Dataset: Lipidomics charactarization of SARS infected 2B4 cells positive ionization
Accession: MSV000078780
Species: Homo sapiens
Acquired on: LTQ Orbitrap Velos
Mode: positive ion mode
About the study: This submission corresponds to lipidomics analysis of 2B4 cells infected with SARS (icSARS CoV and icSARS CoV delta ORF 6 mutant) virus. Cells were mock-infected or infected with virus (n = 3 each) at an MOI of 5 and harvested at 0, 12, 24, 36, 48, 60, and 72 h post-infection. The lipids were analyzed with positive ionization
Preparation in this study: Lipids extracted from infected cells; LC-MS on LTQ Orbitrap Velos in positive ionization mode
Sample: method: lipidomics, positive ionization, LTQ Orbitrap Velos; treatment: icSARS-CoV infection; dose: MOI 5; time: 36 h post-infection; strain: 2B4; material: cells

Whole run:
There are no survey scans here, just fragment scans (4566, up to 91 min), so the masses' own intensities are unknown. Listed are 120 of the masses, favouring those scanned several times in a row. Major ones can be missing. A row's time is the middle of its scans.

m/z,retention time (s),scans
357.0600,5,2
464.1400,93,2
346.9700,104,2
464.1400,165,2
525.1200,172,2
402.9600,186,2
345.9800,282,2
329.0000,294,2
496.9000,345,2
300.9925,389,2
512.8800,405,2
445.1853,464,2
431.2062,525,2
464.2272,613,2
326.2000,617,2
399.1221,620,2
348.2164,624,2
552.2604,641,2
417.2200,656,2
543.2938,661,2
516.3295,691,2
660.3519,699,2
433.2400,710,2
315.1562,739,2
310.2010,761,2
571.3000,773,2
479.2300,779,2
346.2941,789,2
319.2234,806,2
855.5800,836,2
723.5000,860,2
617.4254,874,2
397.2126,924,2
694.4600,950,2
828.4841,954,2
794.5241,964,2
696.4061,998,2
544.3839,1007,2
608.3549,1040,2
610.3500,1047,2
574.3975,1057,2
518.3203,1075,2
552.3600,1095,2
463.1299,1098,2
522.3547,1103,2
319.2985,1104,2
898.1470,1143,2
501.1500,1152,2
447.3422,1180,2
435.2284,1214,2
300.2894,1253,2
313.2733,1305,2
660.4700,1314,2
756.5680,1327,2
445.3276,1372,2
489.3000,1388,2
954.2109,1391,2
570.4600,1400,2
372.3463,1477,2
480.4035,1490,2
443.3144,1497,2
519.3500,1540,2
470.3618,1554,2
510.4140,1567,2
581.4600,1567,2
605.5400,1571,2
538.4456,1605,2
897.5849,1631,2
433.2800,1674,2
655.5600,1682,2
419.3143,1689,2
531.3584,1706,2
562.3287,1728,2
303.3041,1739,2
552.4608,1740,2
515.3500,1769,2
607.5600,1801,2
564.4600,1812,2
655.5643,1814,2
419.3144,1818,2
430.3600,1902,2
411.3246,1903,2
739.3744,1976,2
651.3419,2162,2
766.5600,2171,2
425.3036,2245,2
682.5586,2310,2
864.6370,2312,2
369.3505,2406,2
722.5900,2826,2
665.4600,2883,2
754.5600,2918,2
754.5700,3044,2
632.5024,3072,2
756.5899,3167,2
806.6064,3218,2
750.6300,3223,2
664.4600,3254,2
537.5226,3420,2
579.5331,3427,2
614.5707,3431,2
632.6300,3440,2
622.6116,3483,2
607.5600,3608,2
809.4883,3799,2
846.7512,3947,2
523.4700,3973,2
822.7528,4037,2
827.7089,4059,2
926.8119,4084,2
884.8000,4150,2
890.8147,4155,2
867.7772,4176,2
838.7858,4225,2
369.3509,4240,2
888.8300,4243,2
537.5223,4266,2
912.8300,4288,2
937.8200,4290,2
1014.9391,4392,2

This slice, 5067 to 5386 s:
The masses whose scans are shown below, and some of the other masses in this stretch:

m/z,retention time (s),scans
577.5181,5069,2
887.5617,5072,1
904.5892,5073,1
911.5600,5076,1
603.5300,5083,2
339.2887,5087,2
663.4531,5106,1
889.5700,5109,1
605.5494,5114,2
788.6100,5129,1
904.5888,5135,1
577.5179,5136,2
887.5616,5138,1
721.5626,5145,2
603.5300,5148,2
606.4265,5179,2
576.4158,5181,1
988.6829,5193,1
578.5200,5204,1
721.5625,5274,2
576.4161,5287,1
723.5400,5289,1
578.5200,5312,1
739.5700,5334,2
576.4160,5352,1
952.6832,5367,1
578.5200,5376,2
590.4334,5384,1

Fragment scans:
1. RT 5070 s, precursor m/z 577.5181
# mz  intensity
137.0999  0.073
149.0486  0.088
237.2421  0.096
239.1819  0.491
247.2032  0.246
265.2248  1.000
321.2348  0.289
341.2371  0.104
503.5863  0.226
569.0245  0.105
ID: The ion is C37H69O4+. A better scan would help confirm this. Some main peaks are unassigned, so the spectrum may be mixed.

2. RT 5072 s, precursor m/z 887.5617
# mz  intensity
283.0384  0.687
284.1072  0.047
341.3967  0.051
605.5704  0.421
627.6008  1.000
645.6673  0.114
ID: Likely the lipid PI 38:4 (C47H83O13P, [M+H]+). A better scan would help confirm this. Estimated probability 0.77.

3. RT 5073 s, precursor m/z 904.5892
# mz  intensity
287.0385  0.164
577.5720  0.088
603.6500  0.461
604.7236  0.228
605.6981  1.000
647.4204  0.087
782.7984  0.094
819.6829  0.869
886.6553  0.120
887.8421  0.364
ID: Tentative composition C47H87NO13P+. Some main peaks are unassigned, so the spectrum may be mixed.

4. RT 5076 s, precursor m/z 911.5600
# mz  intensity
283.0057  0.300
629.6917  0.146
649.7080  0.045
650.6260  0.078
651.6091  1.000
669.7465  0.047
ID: A weak lead: PI 38:3, C47H85O13P, [M+Na]+. A better scan would help confirm this. Estimated probability 0.66.
Fragment ions:
  651.6091 = C45H79O2+

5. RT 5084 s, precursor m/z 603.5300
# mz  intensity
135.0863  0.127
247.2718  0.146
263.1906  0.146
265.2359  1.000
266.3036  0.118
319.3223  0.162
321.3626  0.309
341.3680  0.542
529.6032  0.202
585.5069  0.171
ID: The ion is C39H71O4+. A better scan would help confirm this. Some main peaks are unassigned, so the spectrum may be mixed.

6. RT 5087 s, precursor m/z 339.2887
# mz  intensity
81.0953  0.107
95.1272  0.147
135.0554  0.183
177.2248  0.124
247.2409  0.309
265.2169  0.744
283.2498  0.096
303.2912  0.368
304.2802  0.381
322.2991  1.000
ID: Tentative composition C21H39O3+. Some main peaks are unassigned, so the spectrum may be mixed.

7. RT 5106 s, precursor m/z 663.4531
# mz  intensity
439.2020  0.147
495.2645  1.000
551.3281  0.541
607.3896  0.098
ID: Likely Tris(2,4-di-tert-butylphenyl)phosphate, CC(C)(C)c1ccc(OP(=O)(Oc2ccc(C(C)(C)C)cc2C(C)(C)C)Oc2ccc(C(C)(C)C)cc2C(C)(C)C)c(C(C)(C)C)c1 or a close isomer (C42H63O4P, [M+H]+). Estimated probability 0.75. Likely class: Organic phosphoric acids and derivatives.
Candidates for C42H63O4P [M+H]+, with the chance of each:
  Tris(2,4-di-tert-butylphenyl)phosphate, CC(C)(C)c1ccc(OP(=O)(Oc2ccc(C(C)(C)C)cc2C(C)(C)C)Oc2ccc(C(C)(C)C)cc2C(C)(C)C)c(C(C)(C)C)c1 (0.43)
  tris(3,5-ditert-butylphenyl) phosphate, CC(C)(C)c1cc(OP(=O)(Oc2cc(C(C)(C)C)cc(C(C)(C)C)c2)Oc2cc(C(C)(C)C)cc(C(C)(C)C)c2)cc(C(C)(C)C)c1 (0.04)
  not listed (0.53)
Fragment ions:
  439.2020 = C26H32O4P+
  495.2645 = C30H40O4P+ (C12H24 lost)
  551.3281 = C34H48O4P+ (C8H16 lost)
  607.3896 = C38H56O4P+ (C4H8 lost)

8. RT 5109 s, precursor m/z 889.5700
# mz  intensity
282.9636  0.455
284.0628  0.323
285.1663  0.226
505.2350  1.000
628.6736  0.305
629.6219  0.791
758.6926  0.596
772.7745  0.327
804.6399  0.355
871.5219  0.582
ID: Tentative composition C47H84O13P+. What was isolated is the M+2 isotope of that ion.

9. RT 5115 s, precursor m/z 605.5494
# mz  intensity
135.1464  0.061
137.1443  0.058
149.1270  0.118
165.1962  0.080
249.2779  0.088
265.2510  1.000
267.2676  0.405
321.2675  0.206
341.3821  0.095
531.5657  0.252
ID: Tentative composition C39H73O4+. Estimated probability 0.80.
Fragment ions:
  265.2510 = C18H33O+
  267.2676 = C18H35O+

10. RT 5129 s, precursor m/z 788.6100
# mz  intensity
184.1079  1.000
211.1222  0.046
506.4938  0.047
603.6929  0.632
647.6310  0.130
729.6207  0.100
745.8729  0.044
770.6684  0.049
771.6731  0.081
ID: Tentative composition C44H87NO8P+. A better scan would help confirm this.

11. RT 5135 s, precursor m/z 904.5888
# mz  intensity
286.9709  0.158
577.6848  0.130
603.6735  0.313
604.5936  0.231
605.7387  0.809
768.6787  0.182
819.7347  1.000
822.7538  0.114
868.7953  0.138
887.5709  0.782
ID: Tentative composition C47H87NO13P+. A better scan would help confirm this. Some main peaks are unassigned, so the spectrum may be mixed.

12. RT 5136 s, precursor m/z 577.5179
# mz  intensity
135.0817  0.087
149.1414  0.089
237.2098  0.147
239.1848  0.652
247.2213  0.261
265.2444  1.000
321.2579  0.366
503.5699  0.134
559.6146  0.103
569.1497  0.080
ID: The ion is C37H69O4+. A better scan would help confirm this. Some main peaks are unassigned, so the spectrum may be mixed.

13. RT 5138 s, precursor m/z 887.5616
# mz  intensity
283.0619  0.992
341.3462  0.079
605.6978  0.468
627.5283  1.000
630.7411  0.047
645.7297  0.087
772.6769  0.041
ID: A weak lead: PI 38:4, C47H83O13P, [M+H]+.

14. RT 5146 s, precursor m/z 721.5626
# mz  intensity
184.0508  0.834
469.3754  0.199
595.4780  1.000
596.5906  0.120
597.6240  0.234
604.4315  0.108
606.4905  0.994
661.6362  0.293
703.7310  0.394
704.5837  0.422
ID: Tentative composition C42H78N2O5P+. A better scan would help confirm this.

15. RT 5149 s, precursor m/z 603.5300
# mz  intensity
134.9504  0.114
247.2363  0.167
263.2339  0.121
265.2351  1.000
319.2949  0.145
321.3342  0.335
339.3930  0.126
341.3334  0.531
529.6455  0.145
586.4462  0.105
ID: The ion is C39H71O4+. A better scan would help confirm this. Some main peaks are unassigned, so the spectrum may be mixed.

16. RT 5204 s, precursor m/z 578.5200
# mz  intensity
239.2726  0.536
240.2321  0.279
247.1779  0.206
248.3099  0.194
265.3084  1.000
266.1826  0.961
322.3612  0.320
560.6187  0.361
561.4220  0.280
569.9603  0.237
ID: Tentative composition C37H69O4+. What was isolated is the M+1 isotope of that ion.

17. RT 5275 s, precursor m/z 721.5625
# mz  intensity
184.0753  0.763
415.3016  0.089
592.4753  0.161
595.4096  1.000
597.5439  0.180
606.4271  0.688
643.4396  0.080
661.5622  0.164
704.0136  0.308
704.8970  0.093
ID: Tentative composition C42H78N2O5P+.

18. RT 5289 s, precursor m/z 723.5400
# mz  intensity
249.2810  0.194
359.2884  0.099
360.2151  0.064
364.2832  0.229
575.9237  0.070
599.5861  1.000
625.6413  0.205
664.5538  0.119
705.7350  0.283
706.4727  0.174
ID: Ranked ion formulas (unconfirmed): C39H77N2NaO6P+ 0.08. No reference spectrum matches.

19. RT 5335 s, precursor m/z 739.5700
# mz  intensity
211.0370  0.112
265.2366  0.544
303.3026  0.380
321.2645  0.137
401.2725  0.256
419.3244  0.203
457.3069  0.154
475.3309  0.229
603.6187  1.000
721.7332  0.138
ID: Ranked ion formulas (unconfirmed): C40H81N2NaO6P+ 0.15. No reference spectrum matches.

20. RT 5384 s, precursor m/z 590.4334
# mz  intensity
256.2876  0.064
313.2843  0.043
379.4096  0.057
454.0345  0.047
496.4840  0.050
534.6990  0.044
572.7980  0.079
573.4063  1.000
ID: Precursor loses NH3 to 573.4063. Ranked ion formulas (unconfirmed): C37H56N3O3+ 0.19. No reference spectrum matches.

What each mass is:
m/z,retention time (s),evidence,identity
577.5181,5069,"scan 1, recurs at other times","probably C37H69O4+ (the spectrum may be mixed) (perhaps background, or a peak's tail)"
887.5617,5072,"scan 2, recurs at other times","likely PI 38:4, C47H83O13P [M+H]+ (perhaps background, or a peak's tail)"
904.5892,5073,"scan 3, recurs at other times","tentatively C47H87NO13P+ (the spectrum may be mixed) (perhaps background, or a peak's tail)"
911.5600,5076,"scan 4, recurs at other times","tentatively PI 38:3, C47H85O13P [M+Na]+ (perhaps background, or a peak's tail)"
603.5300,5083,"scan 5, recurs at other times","probably C39H71O4+ (the spectrum may be mixed) (perhaps background, or a peak's tail)"
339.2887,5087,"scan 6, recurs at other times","tentatively C21H39O3+ (the spectrum may be mixed) (perhaps background, or a peak's tail)"
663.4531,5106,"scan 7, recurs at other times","likely Tris(2,4-di-tert-butylphenyl)phosphate or an isomer, C42H63O4P [M+H]+, usually a lab contaminant (perhaps background, or a peak's tail)"
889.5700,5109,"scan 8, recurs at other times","perhaps an isotope peak of C47H84O13P+ (perhaps background, or a peak's tail)"
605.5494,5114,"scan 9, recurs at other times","tentatively C39H73O4+ (perhaps background, or a peak's tail)"
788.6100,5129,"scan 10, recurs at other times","tentatively C44H87NO8P+ (perhaps background, or a peak's tail)"
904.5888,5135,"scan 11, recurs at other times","tentatively C47H87NO13P+ (the spectrum may be mixed) (perhaps background, or a peak's tail)"
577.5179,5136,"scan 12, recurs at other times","probably C37H69O4+ (the spectrum may be mixed) (perhaps background, or a peak's tail)"
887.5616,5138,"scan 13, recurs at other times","tentatively PI 38:4, C47H83O13P [M+H]+ (perhaps background, or a peak's tail)"
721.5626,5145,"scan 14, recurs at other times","tentatively C42H78N2O5P+ (perhaps background, or a peak's tail)"
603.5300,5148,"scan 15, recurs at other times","probably C39H71O4+ (the spectrum may be mixed) (perhaps background, or a peak's tail)"
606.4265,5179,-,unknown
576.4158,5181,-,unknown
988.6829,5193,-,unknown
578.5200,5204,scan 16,perhaps an isotope peak of C37H69O4+
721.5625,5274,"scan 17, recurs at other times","tentatively C42H78N2O5P+ (perhaps background, or a peak's tail)"
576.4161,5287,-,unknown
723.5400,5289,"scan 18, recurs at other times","unknown (perhaps background, or a peak's tail)"
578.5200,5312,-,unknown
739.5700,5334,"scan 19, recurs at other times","unknown (perhaps background, or a peak's tail)"
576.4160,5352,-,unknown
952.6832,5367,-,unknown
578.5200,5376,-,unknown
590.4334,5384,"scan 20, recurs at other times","unknown (perhaps background, or a peak's tail)"